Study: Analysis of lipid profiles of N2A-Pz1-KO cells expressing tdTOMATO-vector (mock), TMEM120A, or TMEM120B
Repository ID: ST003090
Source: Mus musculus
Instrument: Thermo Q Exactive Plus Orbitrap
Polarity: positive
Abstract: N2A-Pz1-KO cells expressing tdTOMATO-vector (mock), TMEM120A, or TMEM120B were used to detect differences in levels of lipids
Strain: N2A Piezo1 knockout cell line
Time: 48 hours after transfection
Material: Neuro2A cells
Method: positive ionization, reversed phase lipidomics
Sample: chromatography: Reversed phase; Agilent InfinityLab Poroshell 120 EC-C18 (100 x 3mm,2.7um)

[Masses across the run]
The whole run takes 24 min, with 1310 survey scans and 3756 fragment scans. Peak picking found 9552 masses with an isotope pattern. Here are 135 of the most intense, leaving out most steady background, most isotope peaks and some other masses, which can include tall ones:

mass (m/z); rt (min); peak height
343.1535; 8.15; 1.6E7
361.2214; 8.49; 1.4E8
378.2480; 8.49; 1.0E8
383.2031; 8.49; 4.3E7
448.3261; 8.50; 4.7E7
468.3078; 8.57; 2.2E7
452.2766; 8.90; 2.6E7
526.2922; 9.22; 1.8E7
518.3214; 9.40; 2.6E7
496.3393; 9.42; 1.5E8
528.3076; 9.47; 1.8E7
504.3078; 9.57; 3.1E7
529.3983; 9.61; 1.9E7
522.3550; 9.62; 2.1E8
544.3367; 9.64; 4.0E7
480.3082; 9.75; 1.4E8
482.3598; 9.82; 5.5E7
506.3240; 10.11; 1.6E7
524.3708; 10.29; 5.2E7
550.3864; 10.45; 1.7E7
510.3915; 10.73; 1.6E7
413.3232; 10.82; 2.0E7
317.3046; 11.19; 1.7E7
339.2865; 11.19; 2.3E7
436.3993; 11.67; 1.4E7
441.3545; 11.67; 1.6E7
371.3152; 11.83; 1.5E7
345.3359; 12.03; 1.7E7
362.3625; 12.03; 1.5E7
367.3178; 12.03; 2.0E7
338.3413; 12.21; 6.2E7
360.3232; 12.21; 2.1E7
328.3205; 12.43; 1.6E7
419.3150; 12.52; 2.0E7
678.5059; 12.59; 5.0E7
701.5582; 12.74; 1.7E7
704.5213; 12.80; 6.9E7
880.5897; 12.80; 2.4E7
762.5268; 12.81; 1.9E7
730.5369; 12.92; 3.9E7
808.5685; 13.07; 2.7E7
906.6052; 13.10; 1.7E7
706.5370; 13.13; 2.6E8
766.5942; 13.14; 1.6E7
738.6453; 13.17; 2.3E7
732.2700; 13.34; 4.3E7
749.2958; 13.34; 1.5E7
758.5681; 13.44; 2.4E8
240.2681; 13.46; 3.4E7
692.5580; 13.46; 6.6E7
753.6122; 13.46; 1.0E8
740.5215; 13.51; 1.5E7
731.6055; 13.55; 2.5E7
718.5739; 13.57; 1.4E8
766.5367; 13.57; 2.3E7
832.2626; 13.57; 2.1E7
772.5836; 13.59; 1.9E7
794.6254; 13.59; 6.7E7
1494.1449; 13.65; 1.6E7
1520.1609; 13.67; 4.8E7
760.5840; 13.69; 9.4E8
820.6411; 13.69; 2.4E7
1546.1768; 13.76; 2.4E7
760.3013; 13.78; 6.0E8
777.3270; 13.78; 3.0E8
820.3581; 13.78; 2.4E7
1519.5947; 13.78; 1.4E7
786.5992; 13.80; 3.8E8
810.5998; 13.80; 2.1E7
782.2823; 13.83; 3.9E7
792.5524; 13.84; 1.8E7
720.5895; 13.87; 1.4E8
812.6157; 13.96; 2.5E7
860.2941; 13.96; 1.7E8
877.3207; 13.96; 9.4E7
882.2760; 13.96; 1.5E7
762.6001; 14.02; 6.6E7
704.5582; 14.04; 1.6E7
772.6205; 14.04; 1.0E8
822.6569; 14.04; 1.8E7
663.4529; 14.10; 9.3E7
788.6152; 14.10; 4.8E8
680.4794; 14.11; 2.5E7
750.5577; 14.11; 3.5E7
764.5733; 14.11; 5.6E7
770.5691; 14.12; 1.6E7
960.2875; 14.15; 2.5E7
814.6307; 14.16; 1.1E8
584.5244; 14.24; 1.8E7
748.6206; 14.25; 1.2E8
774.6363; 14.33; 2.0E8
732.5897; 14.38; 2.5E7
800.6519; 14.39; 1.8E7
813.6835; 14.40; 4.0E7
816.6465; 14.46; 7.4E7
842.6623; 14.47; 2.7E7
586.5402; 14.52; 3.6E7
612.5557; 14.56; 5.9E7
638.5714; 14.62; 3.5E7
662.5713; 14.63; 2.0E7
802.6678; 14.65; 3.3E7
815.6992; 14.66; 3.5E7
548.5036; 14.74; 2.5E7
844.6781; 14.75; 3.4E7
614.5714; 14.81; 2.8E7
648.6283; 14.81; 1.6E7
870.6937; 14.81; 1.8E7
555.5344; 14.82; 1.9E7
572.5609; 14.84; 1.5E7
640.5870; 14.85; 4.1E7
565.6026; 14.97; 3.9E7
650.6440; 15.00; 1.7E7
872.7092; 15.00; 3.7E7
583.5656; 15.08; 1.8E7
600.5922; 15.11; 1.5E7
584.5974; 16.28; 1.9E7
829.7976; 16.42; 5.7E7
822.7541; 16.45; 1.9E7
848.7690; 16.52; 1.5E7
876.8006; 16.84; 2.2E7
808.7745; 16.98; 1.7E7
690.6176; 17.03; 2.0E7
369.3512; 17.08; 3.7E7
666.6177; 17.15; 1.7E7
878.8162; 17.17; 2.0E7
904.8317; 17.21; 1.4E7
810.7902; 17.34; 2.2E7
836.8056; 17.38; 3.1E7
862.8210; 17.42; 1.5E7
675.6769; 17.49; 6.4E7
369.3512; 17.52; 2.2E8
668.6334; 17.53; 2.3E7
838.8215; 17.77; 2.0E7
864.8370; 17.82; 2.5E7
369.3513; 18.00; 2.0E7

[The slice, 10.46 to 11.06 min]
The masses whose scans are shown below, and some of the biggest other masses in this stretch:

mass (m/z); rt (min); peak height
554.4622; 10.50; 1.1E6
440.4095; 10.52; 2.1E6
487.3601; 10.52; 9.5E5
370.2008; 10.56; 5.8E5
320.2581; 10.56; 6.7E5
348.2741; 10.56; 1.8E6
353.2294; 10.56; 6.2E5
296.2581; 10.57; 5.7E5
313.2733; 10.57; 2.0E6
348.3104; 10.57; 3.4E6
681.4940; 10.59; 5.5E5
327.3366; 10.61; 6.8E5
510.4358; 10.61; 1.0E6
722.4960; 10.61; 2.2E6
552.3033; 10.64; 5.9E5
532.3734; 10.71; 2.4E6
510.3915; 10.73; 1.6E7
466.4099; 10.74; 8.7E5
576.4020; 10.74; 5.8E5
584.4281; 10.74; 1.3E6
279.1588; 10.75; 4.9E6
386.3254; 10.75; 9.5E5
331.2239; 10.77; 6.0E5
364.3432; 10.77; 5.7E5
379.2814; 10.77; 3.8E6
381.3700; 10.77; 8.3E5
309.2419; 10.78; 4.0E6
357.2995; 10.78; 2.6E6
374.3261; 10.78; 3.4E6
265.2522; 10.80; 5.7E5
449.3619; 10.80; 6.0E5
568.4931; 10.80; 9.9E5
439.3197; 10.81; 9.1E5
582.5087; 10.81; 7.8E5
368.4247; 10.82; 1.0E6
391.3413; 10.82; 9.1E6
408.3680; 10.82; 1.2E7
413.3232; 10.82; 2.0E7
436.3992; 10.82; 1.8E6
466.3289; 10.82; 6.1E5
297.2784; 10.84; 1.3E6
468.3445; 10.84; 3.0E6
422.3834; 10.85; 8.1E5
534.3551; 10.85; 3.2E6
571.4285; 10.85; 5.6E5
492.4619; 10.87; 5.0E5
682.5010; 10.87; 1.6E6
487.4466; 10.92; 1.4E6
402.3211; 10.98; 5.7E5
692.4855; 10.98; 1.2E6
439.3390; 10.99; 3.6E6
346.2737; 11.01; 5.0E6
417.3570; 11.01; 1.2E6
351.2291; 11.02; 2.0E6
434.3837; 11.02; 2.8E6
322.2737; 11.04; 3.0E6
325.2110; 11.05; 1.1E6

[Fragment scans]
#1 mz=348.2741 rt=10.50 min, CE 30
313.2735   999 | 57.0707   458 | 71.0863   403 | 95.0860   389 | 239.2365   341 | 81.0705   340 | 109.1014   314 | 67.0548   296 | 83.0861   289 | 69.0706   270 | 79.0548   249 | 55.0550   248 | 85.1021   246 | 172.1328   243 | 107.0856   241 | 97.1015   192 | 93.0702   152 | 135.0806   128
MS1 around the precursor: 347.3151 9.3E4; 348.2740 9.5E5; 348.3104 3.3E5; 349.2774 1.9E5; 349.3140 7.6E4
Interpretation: Tentative composition C18H38NO5+. (p = 0.52).
Annotated peaks:
  172.1328 = C9H18NO2+
  135.0806 = C9H11O+
  109.1014 = C8H13+
  107.0856 = C8H11+
  97.1015 = C7H13+
  95.0860 = C7H11+
  93.0702 = C7H9+
  85.1021 = C6H13+
  83.0861 = C6H11+
  81.0705 = C6H9+
  79.0548 = C6H7+
  71.0863 = C5H11+
  69.0706 = C5H9+
  67.0548 = C5H7+
  57.0707 = C4H9+
  55.0550 = C4H7+

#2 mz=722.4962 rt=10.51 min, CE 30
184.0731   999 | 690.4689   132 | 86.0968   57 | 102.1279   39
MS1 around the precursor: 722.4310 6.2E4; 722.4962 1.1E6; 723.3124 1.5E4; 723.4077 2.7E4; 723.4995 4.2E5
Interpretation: Tentatively the lipid PC 29:1;O2 (C37H72NO10P, [M+H]+). (p = 0.51).
Annotated peaks:
  184.0731 = C5H15NO4P+
  86.0968 = C5H12N+

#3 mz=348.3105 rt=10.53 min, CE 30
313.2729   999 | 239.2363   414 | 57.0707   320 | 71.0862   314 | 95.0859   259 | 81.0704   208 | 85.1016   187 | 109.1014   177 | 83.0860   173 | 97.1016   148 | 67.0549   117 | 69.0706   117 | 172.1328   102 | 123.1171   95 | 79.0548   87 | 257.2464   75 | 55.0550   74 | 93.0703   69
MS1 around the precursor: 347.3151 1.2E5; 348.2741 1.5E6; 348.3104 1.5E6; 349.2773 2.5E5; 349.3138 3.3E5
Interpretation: Ion formula C19H42NO4+; adduct and structure open. (p = 1.00) Class: Glycerolipids. The spectrum may be mixed.
Annotated peaks:
  172.1328 = C9H18NO2+
  123.1171 = C9H15+
  109.1014 = C8H13+
  97.1016 = C7H13+
  95.0859 = C7H11+
  93.0703 = C7H9+
  85.1016 = C6H13+
  83.0860 = C6H11+
  81.0704 = C6H9+
  79.0548 = C6H7+
  71.0862 = C5H11+
  69.0706 = C5H9+
  67.0549 = C5H7+
  57.0707 = C4H9+
  55.0550 = C4H7+

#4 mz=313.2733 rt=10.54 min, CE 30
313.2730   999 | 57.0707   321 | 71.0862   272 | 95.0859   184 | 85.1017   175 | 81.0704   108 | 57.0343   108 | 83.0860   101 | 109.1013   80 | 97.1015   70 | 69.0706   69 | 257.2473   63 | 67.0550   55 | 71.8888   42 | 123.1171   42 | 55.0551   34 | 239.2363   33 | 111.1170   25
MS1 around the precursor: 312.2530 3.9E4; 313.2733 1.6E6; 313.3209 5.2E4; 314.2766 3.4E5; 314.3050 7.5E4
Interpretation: Lipid MG 16:0 (C19H38O4, [M+H-H2O]+); chains and positions are not fixed. (p = 0.91).
Annotated peaks:
  313.2730 = precursor
  257.2473 = C16H33O2+
  123.1171 = C9H15+
  111.1170 = C8H15+
  109.1013 = C8H13+
  97.1015 = C7H13+
  95.0859 = C7H11+
  85.1017 = C6H13+
  83.0860 = C6H11+
  81.0704 = C6H9+
  71.0862 = C5H11+
  69.0706 = C5H9+
  67.0550 = C5H7+
  57.0707 = C4H9+
  57.0343 = C3H5O+
  55.0551 = C4H7+

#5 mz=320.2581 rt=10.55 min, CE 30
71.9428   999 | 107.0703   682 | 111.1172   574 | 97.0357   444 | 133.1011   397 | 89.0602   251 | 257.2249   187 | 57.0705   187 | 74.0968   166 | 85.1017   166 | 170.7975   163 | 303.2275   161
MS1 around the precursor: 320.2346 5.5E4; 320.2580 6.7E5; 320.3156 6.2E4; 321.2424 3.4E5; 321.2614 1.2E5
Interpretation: Ion formula C20H34NO2+; adduct and structure open. Much of the strong signal is not assigned to this ion.

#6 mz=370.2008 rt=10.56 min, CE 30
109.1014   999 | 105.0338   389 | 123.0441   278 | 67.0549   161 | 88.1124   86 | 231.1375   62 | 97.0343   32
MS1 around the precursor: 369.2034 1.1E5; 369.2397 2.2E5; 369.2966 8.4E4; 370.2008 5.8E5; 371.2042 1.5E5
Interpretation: Ion formula C22H28NO4+; adduct and structure open. (p = 1.00). Class: Benzene and substituted derivatives.
Annotated peaks:
  123.0441 = C7H7O2+
  109.1014 = C8H13+
  105.0338 = C7H5O+
  67.0549 = C5H7+

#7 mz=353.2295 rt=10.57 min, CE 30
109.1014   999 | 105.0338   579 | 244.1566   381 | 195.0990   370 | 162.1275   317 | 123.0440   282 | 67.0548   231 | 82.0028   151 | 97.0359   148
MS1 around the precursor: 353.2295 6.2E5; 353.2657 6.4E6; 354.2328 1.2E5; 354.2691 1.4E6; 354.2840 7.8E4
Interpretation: Low-mass fragments fit 123.0440 C7H7O2+, 109.1014 C8H13+, 67.0548 C5H7+. The spectrum may be mixed.

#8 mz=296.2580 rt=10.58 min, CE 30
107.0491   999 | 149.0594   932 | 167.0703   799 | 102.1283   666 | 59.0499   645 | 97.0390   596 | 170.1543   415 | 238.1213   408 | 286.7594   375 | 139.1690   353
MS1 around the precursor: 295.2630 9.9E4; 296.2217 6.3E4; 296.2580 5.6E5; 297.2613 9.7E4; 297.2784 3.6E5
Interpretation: Ion formula C18H34NO2+; adduct and structure open.

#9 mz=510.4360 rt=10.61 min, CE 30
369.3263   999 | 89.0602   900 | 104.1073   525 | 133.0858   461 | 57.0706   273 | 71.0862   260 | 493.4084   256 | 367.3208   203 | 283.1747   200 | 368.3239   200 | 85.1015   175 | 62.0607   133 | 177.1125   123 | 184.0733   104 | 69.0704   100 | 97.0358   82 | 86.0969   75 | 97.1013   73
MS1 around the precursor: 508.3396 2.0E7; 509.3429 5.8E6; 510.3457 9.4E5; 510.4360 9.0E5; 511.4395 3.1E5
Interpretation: Tentative composition C27H60NO7+. This spectrum alone may not be enough to confirm it. (p = 0.83) The spectrum may be mixed.
Annotated peaks:
  97.1013 = C7H13+
  85.1015 = C6H13+
  71.0862 = C5H11+
  69.0704 = C5H9+
  57.0706 = C4H9+

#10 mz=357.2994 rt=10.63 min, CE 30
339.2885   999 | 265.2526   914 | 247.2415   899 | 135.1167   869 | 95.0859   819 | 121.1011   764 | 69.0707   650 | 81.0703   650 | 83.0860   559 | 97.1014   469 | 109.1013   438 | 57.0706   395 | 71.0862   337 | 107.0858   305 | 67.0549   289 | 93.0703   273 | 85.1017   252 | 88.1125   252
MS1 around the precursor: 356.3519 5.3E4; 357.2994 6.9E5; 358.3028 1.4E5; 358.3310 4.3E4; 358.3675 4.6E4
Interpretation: Ion formula C21H41O4+; adduct and structure open. (p = 1.00). Class: Glycerolipids.
Annotated peaks:
  265.2526 = C18H33O+
  135.1167 = C10H15+
  121.1011 = C9H13+
  109.1013 = C8H13+
  107.0858 = C8H11+
  97.1014 = C7H13+
  95.0859 = C7H11+
  93.0703 = C7H9+
  85.1017 = C6H13+
  83.0860 = C6H11+
  81.0703 = C6H9+
  71.0862 = C5H11+
  69.0707 = C5H9+
  67.0549 = C5H7+
  57.0706 = C4H9+

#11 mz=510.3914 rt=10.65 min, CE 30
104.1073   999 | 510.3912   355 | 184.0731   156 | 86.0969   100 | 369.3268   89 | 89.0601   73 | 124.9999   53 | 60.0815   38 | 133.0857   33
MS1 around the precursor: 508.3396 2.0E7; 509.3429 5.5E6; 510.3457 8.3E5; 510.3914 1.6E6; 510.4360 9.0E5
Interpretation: Ion C26H57NO6P+, likely [M+H]+ of C26H56NO6P; structure open. (p = 0.88) Class: Glycerophospholipids. The spectrum may be mixed.
Annotated peaks:
  510.3912 = precursor
  184.0731 = C5H15NO4P+
  124.9999 = C2H6O4P+
  104.1073 = C5H14NO+
  86.0969 = C5H12N+

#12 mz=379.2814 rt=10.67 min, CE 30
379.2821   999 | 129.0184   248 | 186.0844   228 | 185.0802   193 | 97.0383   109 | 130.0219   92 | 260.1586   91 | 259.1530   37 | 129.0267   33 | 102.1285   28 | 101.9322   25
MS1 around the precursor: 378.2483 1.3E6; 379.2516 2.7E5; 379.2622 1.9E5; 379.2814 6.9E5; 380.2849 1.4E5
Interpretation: Appears at about the same time as scan 10, and the two masses fit one molecule, C21H40O4, as [M+H]+ there and [M+Na]+ here. The ion is then C21H40NaO4+.

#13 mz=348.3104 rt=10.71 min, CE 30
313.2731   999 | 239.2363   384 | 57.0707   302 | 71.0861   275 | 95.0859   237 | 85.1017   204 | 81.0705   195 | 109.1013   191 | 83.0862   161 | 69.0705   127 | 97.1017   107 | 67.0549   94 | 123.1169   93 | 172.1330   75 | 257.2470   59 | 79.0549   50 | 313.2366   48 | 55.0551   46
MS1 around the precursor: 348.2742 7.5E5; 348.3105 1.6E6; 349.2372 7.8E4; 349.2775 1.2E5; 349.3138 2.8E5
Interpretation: Elutes with scan 4, and together they fit one molecule, C19H38O4, as [M+H-H2O]+ there and [M+NH4]+ here. So this ion is probably C19H42NO4+.
Annotated peaks:
  172.1330 = C9H18NO2+
  123.1169 = C9H15+
  109.1013 = C8H13+
  97.1017 = C7H13+
  95.0859 = C7H11+
  85.1017 = C6H13+
  83.0862 = C6H11+
  81.0705 = C6H9+
  79.0549 = C6H7+
  71.0861 = C5H11+
  69.0705 = C5H9+
  67.0549 = C5H7+
  57.0707 = C4H9+
  55.0551 = C4H7+

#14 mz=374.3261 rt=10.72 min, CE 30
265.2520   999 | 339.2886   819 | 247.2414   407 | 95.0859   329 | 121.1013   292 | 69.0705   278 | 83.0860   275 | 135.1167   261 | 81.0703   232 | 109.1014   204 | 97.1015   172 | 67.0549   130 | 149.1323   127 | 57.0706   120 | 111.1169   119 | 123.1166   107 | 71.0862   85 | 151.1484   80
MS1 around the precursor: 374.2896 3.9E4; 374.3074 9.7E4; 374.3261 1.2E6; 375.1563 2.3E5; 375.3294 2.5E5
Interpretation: Elutes with scan 10, and the two masses fit one molecule, C21H40O4, as [M+H]+ there and [M+NH4]+ here. So this ion is probably C21H44NO4+.
Annotated peaks:
  151.1484 = C11H19+
  149.1323 = C11H17+
  135.1167 = C10H15+
  123.1166 = C9H15+
  121.1013 = C9H13+
  111.1169 = C8H15+
  109.1014 = C8H13+
  97.1015 = C7H13+
  95.0859 = C7H11+
  83.0860 = C6H11+
  81.0703 = C6H9+
  71.0862 = C5H11+
  69.0705 = C5H9+
  67.0549 = C5H7+
  57.0706 = C4H9+

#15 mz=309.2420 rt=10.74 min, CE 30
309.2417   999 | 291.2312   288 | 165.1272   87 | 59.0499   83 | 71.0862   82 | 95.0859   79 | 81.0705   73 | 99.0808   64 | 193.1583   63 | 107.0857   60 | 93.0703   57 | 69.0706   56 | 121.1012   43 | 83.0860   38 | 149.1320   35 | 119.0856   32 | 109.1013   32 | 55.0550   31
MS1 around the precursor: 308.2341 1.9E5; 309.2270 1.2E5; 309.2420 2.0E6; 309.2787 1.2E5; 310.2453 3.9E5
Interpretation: Ion C19H33O3+, likely [M+H]+ of C19H32O3; structure open. (p = 0.76).
Annotated peaks:
  309.2417 = precursor
  193.1583 = C13H21O+
  165.1272 = C11H17O+
  149.1320 = C11H17+
  121.1012 = C9H13+
  119.0856 = C9H11+
  109.1013 = C8H13+
  107.0857 = C8H11+
  99.0808 = C6H11O+
  95.0859 = C7H11+
  93.0703 = C7H9+
  83.0860 = C6H11+
  81.0705 = C6H9+
  71.0862 = C5H11+
  69.0706 = C5H9+
  59.0499 = C3H7O+
  55.0550 = C4H7+

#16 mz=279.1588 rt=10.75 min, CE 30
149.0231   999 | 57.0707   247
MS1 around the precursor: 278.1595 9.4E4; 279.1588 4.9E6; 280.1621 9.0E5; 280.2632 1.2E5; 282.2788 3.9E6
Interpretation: Ion C16H23O4+, likely [M+H]+ of C16H22O4; structure open. (p = 1.00). Class: Benzene and substituted derivatives.
Annotated peaks:
  149.0231 = C8H5O3+
  57.0707 = C4H9+

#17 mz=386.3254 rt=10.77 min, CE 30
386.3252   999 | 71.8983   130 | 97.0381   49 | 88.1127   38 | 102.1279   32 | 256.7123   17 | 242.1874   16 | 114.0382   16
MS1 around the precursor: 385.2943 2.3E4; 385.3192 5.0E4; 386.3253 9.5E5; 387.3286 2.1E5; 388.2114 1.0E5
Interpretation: Low-mass fragments fit 102.1279 C6H16N+, 88.1127 C5H14N+.

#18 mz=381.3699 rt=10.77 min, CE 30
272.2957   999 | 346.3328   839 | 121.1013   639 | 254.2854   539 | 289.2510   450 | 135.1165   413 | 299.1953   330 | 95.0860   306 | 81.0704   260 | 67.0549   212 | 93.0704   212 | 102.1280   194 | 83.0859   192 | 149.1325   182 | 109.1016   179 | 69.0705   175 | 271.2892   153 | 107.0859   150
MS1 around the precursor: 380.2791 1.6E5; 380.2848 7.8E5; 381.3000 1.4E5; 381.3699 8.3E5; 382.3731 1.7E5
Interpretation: Low-mass fragments fit 149.1325 C11H17+, 121.1013 C9H13+, 109.1016 C8H13+, 107.0859 C8H11+, 102.1280 C6H16N+, 95.0860 C7H11+, 93.0704 C7H9+, 83.0859 C6H11+, 81.0704 C6H9+, 69.0705 C5H9+, 67.0549 C5H7+.

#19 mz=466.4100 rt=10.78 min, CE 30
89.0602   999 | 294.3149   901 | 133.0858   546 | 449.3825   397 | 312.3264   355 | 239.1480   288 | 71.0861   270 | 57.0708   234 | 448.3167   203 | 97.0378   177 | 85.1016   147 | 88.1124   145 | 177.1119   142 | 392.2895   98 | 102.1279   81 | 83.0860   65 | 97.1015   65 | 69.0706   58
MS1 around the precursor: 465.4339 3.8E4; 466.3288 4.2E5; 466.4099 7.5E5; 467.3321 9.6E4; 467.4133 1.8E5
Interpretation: [M+NH4]+ of C25H52O6; a weak lead is CCCCCCCCCCCCCCCOCCOCCOCCOCCOCCO or something close to it. (p = 0.60).
Annotated peaks:
  97.1015 = C7H13+
  85.1016 = C6H13+
  83.0860 = C6H11+
  71.0861 = C5H11+
  69.0706 = C5H9+
  57.0708 = C4H9+

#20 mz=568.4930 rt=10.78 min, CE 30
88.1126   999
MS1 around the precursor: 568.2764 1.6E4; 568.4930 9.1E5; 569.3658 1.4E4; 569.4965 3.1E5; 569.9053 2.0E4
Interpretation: Tentative formulas, best first: C34H66NO5+ 0.89. Low-mass fragments fit 88.1126 C5H14N+.

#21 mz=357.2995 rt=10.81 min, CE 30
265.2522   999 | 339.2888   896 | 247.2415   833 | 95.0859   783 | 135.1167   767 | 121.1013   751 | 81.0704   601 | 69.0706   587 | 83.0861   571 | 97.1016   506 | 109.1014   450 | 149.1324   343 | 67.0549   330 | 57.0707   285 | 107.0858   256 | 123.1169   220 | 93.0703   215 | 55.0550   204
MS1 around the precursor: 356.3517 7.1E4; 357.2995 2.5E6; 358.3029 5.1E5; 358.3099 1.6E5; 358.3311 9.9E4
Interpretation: Ion formula C21H41O4+; adduct and structure open. (p = 1.00). Class: Glycerolipids.
Annotated peaks:
  149.1324 = C11H17+
  135.1167 = C10H15+
  123.1169 = C9H15+
  121.1013 = C9H13+
  109.1014 = C8H13+
  107.0858 = C8H11+
  97.1016 = C7H13+
  95.0859 = C7H11+
  93.0703 = C7H9+
  83.0861 = C6H11+
  81.0704 = C6H9+
  69.0706 = C5H9+
  67.0549 = C5H7+
  57.0707 = C4H9+
  55.0550 = C4H7+

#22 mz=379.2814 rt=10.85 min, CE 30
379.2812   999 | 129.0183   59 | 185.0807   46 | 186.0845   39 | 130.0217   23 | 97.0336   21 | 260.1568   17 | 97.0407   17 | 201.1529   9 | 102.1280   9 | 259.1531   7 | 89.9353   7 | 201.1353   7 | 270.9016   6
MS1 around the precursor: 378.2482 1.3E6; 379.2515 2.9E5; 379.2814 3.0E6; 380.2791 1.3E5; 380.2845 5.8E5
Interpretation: This mass peaks at the same time as that of scan 10, and together they fit one molecule, C21H40O4, as [M+H]+ there and [M+Na]+ here. The ion is then C21H40NaO4+.

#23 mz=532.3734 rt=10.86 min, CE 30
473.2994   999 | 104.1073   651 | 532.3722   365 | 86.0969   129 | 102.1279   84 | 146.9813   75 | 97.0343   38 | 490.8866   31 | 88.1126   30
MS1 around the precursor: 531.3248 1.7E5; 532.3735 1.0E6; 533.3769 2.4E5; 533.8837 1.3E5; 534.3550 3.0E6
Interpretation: This mass peaks at the same time as that of scan 11, and together they fit one molecule, C26H56NO6P, as [M+H]+ there and [M+Na]+ here. That would make the ion C26H56NNaO6P+.

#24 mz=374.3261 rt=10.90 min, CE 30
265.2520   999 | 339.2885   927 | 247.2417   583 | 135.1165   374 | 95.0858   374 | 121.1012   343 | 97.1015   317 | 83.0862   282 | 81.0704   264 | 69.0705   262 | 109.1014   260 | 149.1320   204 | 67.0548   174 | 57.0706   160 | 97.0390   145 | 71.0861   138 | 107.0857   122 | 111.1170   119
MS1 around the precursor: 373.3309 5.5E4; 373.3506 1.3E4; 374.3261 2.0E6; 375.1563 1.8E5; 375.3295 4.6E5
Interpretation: This mass peaks at the same time as that of scan 10, and together they fit one molecule, C21H40O4, as [M+H]+ there and [M+NH4]+ here. So this ion is probably C21H44NO4+.
Annotated peaks:
  247.2417 = C18H31+
  149.1320 = C11H17+
  135.1165 = C10H15+
  121.1012 = C9H13+
  111.1170 = C8H15+
  109.1014 = C8H13+
  107.0857 = C8H11+
  97.1015 = C7H13+
  95.0858 = C7H11+
  83.0862 = C6H11+
  81.0704 = C6H9+
  71.0861 = C5H11+
  69.0705 = C5H9+
  67.0548 = C5H7+
  57.0706 = C4H9+

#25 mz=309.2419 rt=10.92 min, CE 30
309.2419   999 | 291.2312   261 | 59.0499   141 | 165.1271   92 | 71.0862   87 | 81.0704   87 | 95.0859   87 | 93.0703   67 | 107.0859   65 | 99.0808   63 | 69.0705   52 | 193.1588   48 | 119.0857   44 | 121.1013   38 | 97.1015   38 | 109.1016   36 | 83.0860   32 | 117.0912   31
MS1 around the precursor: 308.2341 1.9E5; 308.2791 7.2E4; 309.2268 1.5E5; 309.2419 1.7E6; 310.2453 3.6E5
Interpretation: Ion C19H33O3+, likely [M+H]+ of C19H32O3; structure open. (p = 0.75).
Annotated peaks:
  309.2419 = precursor
  193.1588 = C13H21O+
  165.1271 = C11H17O+
  121.1013 = C9H13+
  119.0857 = C9H11+
  117.0912 = C6H13O2+
  109.1016 = C8H13+
  107.0859 = C8H11+
  99.0808 = C6H11O+
  97.1015 = C7H13+
  95.0859 = C7H11+
  93.0703 = C7H9+
  83.0860 = C6H11+
  81.0704 = C6H9+
  71.0862 = C5H11+
  69.0705 = C5H9+
  59.0499 = C3H7O+

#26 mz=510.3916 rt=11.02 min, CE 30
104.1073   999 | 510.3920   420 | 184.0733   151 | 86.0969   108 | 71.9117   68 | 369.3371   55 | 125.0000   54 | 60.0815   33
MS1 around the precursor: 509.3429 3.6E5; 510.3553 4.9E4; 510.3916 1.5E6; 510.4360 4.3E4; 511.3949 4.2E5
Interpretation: Ion C26H57NO6P+, likely [M+H]+ of C26H56NO6P; structure open. (p = 0.96). Class: Glycerophospholipids.
Annotated peaks:
  510.3920 = precursor
  369.3371 = C23H45O3+
  184.0733 = C5H15NO4P+
  125.0000 = C2H6O4P+
  104.1073 = C5H14NO+
  86.0969 = C5H12N+

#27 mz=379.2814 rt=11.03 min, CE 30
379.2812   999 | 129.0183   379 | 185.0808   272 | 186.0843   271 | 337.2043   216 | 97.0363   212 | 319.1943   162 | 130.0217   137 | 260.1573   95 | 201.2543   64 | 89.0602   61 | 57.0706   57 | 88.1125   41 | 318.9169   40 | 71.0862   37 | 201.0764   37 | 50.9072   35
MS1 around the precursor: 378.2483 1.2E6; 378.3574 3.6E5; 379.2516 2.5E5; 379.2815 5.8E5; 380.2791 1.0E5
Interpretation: This mass peaks at the same time as that of scan 10, and together they fit one molecule, C21H40O4, as [M+H]+ there and [M+Na]+ here. The ion is then C21H40NaO4+.

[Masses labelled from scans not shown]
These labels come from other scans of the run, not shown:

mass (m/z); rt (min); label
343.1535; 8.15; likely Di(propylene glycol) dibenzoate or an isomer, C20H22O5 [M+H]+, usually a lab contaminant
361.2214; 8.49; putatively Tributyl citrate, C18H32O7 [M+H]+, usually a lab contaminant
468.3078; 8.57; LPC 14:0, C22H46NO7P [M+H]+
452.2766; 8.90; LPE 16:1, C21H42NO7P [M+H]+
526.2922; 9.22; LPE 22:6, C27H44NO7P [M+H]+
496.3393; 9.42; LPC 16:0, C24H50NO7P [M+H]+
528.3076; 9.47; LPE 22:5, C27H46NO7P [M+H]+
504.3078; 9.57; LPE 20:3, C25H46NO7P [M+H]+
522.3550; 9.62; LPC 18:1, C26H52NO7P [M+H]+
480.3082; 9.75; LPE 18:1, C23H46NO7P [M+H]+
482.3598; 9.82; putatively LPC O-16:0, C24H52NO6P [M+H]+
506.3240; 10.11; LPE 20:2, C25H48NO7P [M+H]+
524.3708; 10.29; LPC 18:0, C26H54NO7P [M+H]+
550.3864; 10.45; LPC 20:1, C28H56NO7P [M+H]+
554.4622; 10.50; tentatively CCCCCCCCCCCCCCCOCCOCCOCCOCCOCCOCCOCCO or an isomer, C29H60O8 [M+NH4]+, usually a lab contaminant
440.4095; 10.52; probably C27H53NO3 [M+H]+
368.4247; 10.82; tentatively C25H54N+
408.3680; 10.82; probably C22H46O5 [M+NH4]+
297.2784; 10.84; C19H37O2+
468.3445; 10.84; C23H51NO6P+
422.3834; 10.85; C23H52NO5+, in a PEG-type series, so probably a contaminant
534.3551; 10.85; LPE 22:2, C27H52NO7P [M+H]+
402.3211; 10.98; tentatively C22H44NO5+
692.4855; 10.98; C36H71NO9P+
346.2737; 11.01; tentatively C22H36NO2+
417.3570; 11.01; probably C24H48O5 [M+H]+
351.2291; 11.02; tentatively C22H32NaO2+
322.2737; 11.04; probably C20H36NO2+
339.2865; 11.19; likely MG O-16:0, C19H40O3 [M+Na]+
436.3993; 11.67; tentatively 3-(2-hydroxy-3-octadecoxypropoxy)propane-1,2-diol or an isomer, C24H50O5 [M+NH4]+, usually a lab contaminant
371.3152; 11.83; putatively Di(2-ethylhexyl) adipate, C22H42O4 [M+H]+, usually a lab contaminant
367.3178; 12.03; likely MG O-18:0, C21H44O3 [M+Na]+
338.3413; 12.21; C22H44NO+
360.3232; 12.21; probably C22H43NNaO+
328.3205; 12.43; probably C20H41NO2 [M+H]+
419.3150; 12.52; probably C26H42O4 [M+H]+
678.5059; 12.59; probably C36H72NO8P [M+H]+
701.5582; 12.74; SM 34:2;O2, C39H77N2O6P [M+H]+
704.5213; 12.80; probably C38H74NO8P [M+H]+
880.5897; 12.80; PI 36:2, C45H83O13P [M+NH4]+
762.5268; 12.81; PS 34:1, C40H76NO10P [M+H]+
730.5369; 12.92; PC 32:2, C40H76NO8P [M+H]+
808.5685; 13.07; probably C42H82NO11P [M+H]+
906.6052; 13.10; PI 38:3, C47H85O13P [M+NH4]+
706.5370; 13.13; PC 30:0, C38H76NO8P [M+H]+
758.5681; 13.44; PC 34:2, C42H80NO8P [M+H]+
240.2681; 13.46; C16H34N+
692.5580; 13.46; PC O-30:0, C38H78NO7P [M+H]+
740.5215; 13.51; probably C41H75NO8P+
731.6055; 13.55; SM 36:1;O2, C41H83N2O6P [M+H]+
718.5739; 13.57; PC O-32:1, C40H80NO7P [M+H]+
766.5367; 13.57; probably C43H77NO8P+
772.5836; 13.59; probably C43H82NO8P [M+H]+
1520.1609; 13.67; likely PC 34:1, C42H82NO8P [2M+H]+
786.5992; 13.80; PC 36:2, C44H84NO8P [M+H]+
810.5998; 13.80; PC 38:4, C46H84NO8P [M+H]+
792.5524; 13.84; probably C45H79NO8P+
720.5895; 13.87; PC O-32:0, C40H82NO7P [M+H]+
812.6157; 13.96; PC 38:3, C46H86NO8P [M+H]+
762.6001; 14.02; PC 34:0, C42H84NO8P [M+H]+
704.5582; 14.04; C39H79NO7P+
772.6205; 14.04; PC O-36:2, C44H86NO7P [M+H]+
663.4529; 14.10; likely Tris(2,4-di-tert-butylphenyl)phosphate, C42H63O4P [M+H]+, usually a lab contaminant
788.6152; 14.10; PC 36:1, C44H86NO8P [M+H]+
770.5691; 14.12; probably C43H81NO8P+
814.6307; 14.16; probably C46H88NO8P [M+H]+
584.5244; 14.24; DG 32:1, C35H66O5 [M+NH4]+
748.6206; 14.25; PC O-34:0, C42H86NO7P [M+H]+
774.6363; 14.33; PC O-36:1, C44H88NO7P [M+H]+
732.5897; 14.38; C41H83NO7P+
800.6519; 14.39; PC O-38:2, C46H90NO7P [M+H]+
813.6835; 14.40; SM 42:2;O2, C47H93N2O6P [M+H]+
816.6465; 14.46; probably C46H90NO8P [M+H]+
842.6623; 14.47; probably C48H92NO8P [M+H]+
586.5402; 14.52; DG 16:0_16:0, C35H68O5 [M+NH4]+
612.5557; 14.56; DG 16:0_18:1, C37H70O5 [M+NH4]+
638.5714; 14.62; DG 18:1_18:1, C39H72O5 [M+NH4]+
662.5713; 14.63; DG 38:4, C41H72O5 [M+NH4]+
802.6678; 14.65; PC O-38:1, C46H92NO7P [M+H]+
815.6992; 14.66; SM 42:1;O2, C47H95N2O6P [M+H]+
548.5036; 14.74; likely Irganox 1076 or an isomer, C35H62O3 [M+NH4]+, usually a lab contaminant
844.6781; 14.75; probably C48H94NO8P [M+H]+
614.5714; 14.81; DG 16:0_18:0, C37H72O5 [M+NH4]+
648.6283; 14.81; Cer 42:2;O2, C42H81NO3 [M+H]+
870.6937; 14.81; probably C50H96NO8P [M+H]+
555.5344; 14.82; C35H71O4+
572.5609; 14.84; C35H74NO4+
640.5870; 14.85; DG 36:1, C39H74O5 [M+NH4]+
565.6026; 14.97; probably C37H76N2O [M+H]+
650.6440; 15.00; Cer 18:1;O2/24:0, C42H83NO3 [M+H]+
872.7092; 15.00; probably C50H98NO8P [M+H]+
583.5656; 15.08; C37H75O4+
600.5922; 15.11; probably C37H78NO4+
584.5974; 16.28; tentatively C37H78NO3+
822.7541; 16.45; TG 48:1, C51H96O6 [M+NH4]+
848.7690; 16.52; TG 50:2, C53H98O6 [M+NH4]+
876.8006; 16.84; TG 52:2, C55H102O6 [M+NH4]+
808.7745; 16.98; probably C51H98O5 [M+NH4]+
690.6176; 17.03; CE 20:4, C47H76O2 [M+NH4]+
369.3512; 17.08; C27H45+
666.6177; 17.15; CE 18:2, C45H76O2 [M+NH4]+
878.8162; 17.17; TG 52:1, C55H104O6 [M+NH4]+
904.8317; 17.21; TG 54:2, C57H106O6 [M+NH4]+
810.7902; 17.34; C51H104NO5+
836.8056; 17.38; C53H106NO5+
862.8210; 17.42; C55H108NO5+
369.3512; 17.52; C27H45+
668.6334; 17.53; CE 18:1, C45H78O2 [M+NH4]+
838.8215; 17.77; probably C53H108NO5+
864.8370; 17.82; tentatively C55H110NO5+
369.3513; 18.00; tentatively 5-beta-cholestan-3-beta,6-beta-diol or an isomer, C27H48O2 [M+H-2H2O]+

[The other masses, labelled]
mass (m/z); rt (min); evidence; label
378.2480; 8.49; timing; probably [M+NH4]+ of the molecule that gives 361.2214 (putatively Tributyl citrate), usually a lab contaminant
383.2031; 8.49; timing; probably [M+Na]+ of the molecule that gives 361.2214 (putatively Tributyl citrate), usually a lab contaminant
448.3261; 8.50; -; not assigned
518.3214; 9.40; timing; probably [M+Na]+ of the molecule that gives 496.3393 (LPC 16:0)
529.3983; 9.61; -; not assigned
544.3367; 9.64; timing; probably [M+Na]+ of the molecule that gives 522.3550 (LPC 18:1)
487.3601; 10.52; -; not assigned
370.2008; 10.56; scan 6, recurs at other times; C22H28NO4+ (perhaps background, or a peak's tail)
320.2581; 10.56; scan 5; probably C20H34NO2+ (the spectrum may be mixed)
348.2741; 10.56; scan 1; tentatively C18H38NO5+
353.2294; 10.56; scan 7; not assigned
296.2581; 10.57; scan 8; probably C18H34NO2+
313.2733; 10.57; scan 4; MG 16:0, C19H38O4 [M+H-H2O]+
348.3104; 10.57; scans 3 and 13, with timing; probably [M+NH4]+ of the molecule that gives 313.2733 (MG 16:0)
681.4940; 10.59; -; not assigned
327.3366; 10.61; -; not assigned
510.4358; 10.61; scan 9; tentatively C27H60NO7+ (the spectrum may be mixed), in a PEG-type series, so probably a contaminant
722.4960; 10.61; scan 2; tentatively PC 29:1;O2, C37H72NO10P [M+H]+
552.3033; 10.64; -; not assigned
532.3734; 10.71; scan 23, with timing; probably [M+Na]+ of the molecule that gives 510.3915 (C26H56NO6P)
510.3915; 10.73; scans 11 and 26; probably C26H56NO6P [M+H]+ (the spectrum may be mixed)
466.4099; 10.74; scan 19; tentatively CCCCCCCCCCCCCCCOCCOCCOCCOCCOCCO or an isomer, C25H52O6 [M+NH4]+, usually a lab contaminant
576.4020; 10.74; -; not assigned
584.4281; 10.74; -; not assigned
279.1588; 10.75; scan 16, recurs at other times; probably C16H22O4 [M+H]+ (perhaps background, or a peak's tail)
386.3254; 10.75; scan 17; not assigned
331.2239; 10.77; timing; probably [M+Na]+ of the molecule that gives 309.2419 (C19H32O3)
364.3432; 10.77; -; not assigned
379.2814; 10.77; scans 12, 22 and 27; probably C21H40NaO4+, which with 357.2995 and 374.3261 fits [M+Na]+ of C21H40O4
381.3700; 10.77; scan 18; not assigned
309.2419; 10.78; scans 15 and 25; probably C19H32O3 [M+H]+
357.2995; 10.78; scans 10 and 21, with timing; probably [M+H]+ of the molecule that gives 379.2814 (C21H40O4)
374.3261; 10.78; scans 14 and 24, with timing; probably [M+NH4]+ of the molecule that gives 379.2814 (C21H40O4)
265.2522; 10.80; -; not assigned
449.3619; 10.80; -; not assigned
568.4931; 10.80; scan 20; not assigned
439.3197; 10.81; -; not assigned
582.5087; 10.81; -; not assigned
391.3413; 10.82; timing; probably [M+H]+ of the molecule that gives 408.3680 (C22H46O5)
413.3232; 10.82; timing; probably [M+Na]+ of the molecule that gives 408.3680 (C22H46O5)
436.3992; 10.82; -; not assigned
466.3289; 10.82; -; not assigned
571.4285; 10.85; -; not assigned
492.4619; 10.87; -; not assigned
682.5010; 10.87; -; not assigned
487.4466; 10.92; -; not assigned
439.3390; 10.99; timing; probably [M+Na]+ of the molecule that gives 417.3570 (C24H48O5)
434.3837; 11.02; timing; probably [M+NH4]+ of the molecule that gives 417.3570 (C24H48O5)
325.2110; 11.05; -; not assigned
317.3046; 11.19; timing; probably [M+H]+ of the molecule that gives 339.2865 (likely MG O-16:0)
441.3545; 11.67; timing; probably [M+Na]+ of the molecule that gives 436.3993 (C24H50O5), usually a lab contaminant
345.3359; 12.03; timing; probably [M+H]+ of the molecule that gives 367.3178 (likely MG O-18:0)
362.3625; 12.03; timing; probably [M+NH4]+ of the molecule that gives 367.3178 (likely MG O-18:0)
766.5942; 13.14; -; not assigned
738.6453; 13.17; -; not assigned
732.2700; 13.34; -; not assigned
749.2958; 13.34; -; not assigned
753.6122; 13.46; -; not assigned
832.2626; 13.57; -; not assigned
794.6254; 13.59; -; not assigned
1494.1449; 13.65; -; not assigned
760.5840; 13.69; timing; probably [M+H]+ of the molecule that gives 1520.1609 (likely PC 34:1)
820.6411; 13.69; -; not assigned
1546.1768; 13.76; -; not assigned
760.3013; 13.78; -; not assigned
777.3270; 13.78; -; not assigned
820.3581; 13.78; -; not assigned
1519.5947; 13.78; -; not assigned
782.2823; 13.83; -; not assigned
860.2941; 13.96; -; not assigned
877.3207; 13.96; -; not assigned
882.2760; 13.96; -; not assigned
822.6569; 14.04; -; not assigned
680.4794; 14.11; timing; probably [M+NH4]+ of the molecule that gives 663.4529 (likely Tris(2,4-di-tert-butylphenyl)phosphate), usually a lab contaminant
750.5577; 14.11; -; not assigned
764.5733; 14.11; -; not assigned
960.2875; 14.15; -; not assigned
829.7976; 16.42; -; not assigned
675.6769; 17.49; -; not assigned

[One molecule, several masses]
- At 8.49 min, 3 masses probably come from one molecule, putatively Tributyl citrate (C18H32O7), usually a lab contaminant: 361.2214 [M+H]+, 383.2031 [M+Na]+ and 378.2480 [M+NH4]+.
- At 9.42 min, 2 masses probably come from one molecule, LPC 16:0 (C24H50NO7P): 496.3393 [M+H]+ and 518.3214 [M+Na]+.
- At 9.62 min, 2 masses probably come from one molecule, LPC 18:1 (C26H52NO7P): 522.3550 [M+H]+ and 544.3367 [M+Na]+.
- At 10.57 min, 2 masses probably come from one molecule, MG 16:0 (C19H38O4): 313.2733 [M+H-H2O]+ and 348.3104 [M+NH4]+.
- At 10.73 min, 2 masses probably come from one molecule, C26H56NO6P: 510.3915 [M+H]+ and 532.3734 [M+Na]+.
- At 10.77 min, 3 masses probably come from one molecule, C21H40O4: 379.2814 [M+Na]+, 357.2995 [M+H]+ and 374.3261 [M+NH4]+.
- At 10.78 min, 2 masses probably come from one molecule, C19H32O3: 309.2419 [M+H]+ and 331.2239 [M+Na]+.
- At 10.82 min, 3 masses probably come from one molecule, C22H46O5: 408.3680 [M+NH4]+, 391.3413 [M+H]+ and 413.3232 [M+Na]+.
- At 11.01 min, 3 masses probably come from one molecule, C24H48O5: 417.3570 [M+H]+, 439.3390 [M+Na]+ and 434.3837 [M+NH4]+.
- At 11.19 min, 2 masses probably come from one molecule, likely MG O-16:0 (C19H40O3): 339.2865 [M+Na]+ and 317.3046 [M+H]+.
- At 11.67 min, 2 masses probably come from one molecule, tentatively 3-(2-hydroxy-3-octadecoxypropoxy)propane-1,2-diol or an isomer (C24H50O5), usually a lab contaminant: 436.3993 [M+NH4]+ and 441.3545 [M+Na]+.
- At 12.03 min, 3 masses probably come from one molecule, likely MG O-18:0 (C21H44O3): 367.3178 [M+Na]+, 345.3359 [M+H]+ and 362.3625 [M+NH4]+.
- At 13.67 min, 2 masses probably come from one molecule, likely PC 34:1 (C42H82NO8P): 1520.1609 [2M+H]+ and 760.5840 [M+H]+.
- At 14.10 min, 2 masses probably come from one molecule, likely Tris(2,4-di-tert-butylphenyl)phosphate (C42H63O4P), usually a lab contaminant: 663.4529 [M+H]+ and 680.4794 [M+NH4]+.